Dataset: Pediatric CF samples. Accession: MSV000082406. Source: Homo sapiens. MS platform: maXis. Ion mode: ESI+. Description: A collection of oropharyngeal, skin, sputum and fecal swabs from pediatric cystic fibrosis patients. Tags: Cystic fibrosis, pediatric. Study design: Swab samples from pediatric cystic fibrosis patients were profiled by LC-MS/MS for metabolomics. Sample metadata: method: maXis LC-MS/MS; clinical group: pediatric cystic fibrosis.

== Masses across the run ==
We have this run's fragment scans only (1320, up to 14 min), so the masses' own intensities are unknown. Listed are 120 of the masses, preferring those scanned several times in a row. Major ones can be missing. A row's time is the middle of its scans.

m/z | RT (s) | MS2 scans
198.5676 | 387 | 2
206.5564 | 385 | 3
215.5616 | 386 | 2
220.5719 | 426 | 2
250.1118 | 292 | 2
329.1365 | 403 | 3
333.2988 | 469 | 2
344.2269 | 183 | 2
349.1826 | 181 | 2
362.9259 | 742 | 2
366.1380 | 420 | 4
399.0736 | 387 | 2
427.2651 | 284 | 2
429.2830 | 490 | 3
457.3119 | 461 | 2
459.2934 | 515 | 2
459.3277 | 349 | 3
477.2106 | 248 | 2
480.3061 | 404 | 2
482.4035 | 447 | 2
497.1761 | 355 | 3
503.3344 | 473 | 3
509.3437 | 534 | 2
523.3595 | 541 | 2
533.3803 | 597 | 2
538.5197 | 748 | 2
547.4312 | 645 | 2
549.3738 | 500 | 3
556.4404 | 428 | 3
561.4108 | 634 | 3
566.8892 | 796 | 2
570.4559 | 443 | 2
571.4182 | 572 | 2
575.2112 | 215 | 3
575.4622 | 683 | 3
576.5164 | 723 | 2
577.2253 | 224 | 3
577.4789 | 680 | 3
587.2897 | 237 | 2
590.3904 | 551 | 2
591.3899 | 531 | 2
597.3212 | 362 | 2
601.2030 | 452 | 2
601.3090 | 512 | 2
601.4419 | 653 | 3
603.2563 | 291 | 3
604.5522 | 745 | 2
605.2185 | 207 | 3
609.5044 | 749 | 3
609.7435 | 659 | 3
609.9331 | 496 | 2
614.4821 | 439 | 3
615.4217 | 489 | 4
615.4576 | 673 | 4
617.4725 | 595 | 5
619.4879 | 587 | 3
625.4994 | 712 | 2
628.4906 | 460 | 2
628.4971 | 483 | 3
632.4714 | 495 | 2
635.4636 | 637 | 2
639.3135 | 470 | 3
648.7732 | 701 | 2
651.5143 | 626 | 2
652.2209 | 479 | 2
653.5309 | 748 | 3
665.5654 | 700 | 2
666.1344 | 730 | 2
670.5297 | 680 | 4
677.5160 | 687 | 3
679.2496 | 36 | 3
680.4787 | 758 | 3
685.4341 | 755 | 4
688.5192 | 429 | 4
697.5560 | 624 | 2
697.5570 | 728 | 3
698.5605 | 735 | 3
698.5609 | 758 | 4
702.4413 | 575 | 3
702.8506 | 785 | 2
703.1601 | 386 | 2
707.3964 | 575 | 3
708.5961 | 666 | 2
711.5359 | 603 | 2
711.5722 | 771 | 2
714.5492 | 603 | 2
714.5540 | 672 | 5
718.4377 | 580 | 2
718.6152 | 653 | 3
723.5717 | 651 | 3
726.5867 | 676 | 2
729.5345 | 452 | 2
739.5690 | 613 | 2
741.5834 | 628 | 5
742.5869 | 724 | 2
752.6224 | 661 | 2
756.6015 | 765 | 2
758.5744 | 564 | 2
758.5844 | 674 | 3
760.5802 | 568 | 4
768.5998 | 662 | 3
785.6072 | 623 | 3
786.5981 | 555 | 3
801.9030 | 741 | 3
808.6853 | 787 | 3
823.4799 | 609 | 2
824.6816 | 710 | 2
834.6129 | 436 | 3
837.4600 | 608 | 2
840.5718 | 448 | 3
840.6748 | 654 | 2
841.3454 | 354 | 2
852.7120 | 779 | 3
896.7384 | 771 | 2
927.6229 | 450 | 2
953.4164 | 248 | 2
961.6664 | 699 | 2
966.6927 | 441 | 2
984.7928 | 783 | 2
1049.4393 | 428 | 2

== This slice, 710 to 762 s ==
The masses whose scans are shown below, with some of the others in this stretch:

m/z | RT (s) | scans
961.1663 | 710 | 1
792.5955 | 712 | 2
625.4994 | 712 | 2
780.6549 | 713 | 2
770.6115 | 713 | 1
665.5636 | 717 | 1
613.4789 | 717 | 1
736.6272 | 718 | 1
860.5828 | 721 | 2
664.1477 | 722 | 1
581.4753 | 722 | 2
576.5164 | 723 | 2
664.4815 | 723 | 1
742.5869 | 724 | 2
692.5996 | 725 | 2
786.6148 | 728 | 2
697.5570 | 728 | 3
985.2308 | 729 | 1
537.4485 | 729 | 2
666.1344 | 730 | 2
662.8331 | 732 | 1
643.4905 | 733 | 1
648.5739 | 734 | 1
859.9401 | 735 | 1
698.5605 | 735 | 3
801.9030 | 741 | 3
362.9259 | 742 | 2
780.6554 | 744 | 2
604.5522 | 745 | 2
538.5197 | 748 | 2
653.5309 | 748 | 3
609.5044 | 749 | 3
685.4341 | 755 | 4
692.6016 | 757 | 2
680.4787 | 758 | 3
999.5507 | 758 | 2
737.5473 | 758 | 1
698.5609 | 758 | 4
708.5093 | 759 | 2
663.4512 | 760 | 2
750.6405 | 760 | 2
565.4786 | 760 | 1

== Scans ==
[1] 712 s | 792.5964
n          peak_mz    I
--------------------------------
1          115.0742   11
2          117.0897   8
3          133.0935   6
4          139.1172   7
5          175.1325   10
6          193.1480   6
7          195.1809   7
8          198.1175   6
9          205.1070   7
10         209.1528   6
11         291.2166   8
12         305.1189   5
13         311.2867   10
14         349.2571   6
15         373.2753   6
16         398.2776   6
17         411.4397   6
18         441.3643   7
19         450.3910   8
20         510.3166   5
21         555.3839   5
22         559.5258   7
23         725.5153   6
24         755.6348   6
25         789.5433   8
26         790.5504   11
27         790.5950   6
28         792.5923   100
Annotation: Tentative composition C44H83NNaO9+. This ion alone may not settle the call.

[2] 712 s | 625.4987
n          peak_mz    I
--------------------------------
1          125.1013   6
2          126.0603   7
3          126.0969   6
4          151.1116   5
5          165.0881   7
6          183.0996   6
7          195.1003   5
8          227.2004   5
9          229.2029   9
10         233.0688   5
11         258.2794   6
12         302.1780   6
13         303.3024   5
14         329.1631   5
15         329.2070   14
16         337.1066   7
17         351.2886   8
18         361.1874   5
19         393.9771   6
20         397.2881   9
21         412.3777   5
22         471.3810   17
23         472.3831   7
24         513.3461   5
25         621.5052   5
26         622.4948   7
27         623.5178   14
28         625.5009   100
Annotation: Small ions: 151.1116 C10H15O+. No formula scored well. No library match.

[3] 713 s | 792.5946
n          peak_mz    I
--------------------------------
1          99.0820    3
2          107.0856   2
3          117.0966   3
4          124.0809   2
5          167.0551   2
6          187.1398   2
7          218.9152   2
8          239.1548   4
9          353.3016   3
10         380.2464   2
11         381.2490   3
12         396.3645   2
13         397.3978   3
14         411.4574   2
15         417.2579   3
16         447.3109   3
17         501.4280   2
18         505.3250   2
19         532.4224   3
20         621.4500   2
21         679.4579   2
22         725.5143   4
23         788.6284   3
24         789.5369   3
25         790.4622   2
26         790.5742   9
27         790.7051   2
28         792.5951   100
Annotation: The ion is C44H83NNaO9+. This ion alone may not settle the call.

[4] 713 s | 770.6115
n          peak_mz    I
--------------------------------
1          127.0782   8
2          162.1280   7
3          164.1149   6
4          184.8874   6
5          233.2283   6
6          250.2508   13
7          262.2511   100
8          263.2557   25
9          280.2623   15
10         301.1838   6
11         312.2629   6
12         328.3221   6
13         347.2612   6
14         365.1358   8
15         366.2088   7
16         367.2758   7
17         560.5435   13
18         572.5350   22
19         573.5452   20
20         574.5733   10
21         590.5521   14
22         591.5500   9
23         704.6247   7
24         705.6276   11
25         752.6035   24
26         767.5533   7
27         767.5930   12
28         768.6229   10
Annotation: Likely formula C44H83NO9 ([M+H]+, ion C44H84NO9+). Confidence 0.90. Class: Sphingolipids.
Fragment ions:
- 162.1280 C11H16N+
- 262.2511 C18H32N+
- 280.2623 C18H34NO+
- 573.5452 C35H73O5+ loss of C9H11NO4
- 590.5521 C38H72NO3+ loss of C6H12O6
- 591.5500 C42H71O+
- 752.6035 C44H82NO8+ loss of H2O

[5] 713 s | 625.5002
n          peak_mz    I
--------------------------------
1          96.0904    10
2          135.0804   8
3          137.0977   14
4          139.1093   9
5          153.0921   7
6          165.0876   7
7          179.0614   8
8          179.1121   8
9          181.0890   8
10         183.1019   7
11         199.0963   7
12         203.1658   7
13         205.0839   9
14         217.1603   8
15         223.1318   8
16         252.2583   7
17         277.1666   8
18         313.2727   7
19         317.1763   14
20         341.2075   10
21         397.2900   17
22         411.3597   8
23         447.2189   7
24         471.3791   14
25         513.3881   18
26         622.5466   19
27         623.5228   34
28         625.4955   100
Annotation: Small ions: 135.0804 C9H11O+. No formula scored well. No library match.

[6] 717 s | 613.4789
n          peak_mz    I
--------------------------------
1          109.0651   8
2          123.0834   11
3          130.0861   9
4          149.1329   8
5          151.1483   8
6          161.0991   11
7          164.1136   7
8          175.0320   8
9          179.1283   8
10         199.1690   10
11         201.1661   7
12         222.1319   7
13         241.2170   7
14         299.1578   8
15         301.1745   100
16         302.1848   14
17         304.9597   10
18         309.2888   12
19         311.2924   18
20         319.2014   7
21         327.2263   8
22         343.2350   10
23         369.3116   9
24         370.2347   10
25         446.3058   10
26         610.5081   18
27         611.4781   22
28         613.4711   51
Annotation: Small ions: 151.1483 C11H19+, 149.1329 C11H17+, 130.0861 C6H12NO2+, 109.0651 C7H9O+. No formula scored well. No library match.

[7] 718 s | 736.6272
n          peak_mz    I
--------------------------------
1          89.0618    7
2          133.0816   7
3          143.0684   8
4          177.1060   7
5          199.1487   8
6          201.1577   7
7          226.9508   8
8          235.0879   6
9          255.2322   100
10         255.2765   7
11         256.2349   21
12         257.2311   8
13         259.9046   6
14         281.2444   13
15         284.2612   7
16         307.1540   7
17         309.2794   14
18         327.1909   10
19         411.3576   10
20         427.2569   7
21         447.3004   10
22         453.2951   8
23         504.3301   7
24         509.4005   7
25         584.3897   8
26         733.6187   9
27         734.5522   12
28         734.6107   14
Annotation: No formula scored well. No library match.

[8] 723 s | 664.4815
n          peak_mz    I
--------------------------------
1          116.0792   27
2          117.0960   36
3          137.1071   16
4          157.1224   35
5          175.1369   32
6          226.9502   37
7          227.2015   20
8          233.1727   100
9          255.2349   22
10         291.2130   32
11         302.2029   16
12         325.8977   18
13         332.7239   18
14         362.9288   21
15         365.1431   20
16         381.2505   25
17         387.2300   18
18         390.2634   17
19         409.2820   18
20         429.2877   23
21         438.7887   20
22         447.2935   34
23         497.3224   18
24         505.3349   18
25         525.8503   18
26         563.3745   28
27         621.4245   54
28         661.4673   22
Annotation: Small ions: 157.1224 C9H17O2+, 137.1071 C8H13N2+. No formula scored well. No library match.

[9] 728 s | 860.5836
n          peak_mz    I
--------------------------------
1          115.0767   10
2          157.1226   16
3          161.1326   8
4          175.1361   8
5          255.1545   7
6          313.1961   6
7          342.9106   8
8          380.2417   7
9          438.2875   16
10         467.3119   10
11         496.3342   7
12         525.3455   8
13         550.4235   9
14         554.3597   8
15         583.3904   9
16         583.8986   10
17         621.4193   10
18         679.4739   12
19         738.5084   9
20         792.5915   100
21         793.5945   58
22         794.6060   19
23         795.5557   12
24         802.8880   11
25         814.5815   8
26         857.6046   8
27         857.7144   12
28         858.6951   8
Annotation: Small ions: 161.1326 C12H17+, 157.1226 C9H17O2+. No formula scored well. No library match.

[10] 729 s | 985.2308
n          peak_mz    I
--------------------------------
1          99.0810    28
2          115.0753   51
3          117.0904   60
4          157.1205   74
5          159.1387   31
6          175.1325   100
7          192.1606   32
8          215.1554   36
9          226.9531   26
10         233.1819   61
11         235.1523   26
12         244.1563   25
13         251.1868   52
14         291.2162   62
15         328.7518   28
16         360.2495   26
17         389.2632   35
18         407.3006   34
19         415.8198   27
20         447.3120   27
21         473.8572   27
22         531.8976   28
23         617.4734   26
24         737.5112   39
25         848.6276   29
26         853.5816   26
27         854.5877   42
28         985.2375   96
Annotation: Small ions: 115.0753 C6H11O2+. No formula scored well. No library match.

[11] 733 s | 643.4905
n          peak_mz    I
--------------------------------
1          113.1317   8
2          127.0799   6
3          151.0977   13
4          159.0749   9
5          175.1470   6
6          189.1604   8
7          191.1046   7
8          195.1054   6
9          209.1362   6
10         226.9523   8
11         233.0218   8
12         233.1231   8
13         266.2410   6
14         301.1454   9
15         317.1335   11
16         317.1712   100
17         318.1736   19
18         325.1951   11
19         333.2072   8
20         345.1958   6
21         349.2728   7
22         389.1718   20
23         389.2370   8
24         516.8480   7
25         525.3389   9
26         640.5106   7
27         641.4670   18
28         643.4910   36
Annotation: Small ions: 113.1317 C8H17+. No formula scored well. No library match.

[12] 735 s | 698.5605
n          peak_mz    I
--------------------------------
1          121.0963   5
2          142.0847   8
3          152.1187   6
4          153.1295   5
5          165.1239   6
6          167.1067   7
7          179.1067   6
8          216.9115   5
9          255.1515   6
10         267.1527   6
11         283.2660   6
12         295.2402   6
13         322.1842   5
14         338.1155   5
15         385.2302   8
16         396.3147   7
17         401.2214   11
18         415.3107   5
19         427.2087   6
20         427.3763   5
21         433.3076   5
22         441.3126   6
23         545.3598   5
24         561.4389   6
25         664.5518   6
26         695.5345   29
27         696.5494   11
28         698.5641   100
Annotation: Small ions: 167.1067 C10H15O2+, 121.0963 C4H13N2O2+. No formula scored well. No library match.

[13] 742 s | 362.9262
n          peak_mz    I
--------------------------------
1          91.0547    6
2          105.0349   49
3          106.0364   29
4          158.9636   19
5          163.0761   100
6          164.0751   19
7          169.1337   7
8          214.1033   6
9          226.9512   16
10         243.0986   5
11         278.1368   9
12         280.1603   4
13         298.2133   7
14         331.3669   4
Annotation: Small ions: 91.0547 C7H7+. No formula scored well. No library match.

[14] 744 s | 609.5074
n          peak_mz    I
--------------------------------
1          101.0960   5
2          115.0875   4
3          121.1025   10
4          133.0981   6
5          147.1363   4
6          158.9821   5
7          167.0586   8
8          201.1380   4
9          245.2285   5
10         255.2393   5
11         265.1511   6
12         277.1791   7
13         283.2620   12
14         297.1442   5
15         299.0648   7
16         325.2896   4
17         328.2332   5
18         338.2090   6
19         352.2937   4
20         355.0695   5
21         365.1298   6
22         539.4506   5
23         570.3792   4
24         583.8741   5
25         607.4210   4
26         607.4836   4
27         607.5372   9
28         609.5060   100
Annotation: Tentative composition C37H69O6+.

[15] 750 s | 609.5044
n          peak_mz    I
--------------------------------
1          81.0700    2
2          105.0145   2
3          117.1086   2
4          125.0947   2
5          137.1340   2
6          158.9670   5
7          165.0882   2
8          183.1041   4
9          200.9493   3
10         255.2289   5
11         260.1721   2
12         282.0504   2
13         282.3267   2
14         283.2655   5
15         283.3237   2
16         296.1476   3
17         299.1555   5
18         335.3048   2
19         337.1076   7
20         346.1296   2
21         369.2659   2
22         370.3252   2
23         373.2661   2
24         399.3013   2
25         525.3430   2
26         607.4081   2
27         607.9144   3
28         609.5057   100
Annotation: Small ions: 81.0700 C6H9+. No formula scored well. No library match.

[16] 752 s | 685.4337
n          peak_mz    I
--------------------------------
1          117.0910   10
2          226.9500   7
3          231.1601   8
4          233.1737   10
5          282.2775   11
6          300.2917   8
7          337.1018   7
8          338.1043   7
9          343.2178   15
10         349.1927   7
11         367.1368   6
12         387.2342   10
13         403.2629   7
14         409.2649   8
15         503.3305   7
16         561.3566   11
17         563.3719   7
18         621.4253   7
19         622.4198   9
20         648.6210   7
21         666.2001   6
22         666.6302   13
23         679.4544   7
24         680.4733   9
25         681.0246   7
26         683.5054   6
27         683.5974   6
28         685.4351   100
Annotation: The ion is C42H63NaO4P+. This ion alone may not settle the call.

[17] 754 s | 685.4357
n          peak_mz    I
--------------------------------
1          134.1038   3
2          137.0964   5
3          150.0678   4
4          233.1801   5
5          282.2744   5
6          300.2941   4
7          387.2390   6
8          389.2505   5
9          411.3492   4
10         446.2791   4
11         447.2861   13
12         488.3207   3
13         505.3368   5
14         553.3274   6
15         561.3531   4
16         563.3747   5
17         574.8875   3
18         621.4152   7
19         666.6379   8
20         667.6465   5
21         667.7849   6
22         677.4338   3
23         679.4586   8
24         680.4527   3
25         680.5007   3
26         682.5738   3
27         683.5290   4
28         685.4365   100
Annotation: The ion is C42H63NaO4P+. This ion alone may not settle the call.

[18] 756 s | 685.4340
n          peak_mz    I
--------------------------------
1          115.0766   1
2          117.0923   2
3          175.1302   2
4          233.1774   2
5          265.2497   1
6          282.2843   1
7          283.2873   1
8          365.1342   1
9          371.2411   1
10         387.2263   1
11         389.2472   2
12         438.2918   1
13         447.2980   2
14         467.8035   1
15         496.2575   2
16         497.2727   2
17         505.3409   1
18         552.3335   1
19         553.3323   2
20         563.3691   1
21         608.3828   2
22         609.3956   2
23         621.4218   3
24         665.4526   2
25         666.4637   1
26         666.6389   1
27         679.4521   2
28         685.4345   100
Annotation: The ion is C42H63NaO4P+. This ion alone may not settle the call.

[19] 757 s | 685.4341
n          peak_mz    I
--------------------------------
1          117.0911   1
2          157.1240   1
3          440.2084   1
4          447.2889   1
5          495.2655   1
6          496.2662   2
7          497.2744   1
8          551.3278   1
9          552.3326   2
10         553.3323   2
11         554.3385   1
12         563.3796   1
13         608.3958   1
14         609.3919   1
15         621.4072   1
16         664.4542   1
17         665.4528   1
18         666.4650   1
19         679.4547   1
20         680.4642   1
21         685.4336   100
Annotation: Tentative composition C42H63NaO4P+. This ion alone may not settle the call.

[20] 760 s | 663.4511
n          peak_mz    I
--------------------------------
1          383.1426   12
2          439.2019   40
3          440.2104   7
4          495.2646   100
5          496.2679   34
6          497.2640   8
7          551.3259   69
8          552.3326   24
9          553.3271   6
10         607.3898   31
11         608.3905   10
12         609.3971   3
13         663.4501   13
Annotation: Level 2: Tris(2,4-di-tert-butylphenyl)phosphate | C42H63O4P | [M+H]+ | CC(C)(C)c1ccc(OP(=O)(Oc2ccc(C(C)(C)C)cc2C(C)(C)C)Oc2ccc(C(C)(C)C)cc2C(C)(C)C)c(C(C)(C)C)c1.
Fragment ions:
- 439.2019 C26H32O4P+
- 495.2646 C30H40O4P+ loss of C12H24
- 551.3259 C34H48O4P+ loss of C8H16
- 552.3326 C34H49O4P+•
- 607.3898 C38H56O4P+ loss of C4H8
- 663.4501 C42H64O4P+ (precursor)

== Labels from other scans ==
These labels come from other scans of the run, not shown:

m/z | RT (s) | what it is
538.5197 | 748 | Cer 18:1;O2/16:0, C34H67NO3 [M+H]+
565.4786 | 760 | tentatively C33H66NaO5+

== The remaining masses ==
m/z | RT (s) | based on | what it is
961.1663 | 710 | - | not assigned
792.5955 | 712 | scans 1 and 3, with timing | probably [M+Na]+ of the molecule that gives 770.6115 (C44H83NO9)
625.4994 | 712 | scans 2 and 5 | not assigned
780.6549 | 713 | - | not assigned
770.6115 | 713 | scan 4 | probably C44H83NO9 [M+H]+
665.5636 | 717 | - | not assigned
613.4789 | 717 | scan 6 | not assigned
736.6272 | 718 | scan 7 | not assigned
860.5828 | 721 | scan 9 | not assigned
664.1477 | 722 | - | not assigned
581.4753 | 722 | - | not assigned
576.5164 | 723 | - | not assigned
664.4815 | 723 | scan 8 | not assigned
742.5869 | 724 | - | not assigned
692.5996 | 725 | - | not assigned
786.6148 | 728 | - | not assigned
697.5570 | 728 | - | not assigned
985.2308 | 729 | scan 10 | not assigned
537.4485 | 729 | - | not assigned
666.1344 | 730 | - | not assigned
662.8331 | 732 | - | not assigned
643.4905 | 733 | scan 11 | not assigned
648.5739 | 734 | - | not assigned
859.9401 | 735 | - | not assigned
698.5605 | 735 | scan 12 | not assigned
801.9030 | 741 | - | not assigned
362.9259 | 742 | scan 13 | not assigned
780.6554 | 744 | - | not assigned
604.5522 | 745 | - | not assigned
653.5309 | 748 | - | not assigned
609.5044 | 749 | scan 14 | tentatively C37H69O6+
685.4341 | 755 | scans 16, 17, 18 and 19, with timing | probably [M+Na]+ of the molecule that gives 663.4512 (putatively Tris(2,4-di-tert-butylphenyl)phosphate), usually a lab contaminant
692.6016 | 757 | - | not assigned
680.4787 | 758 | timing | probably [M+NH4]+ of the molecule that gives 663.4512 (putatively Tris(2,4-di-tert-butylphenyl)phosphate), usually a lab contaminant
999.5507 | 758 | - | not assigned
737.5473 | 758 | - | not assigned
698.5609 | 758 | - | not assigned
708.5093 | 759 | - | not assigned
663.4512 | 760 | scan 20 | putatively Tris(2,4-di-tert-butylphenyl)phosphate, C42H63O4P [M+H]+, usually a lab contaminant
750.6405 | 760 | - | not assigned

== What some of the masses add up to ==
- At 713 s, 2 masses probably come from one molecule, C44H83NO9: 770.6115 [M+H]+ and 792.5955 [M+Na]+.
- At 760 s, 3 masses probably come from one molecule, putatively Tris(2,4-di-tert-butylphenyl)phosphate (C42H63O4P), usually a lab contaminant: 663.4512 [M+H]+, 685.4341 [M+Na]+ and 680.4787 [M+NH4]+.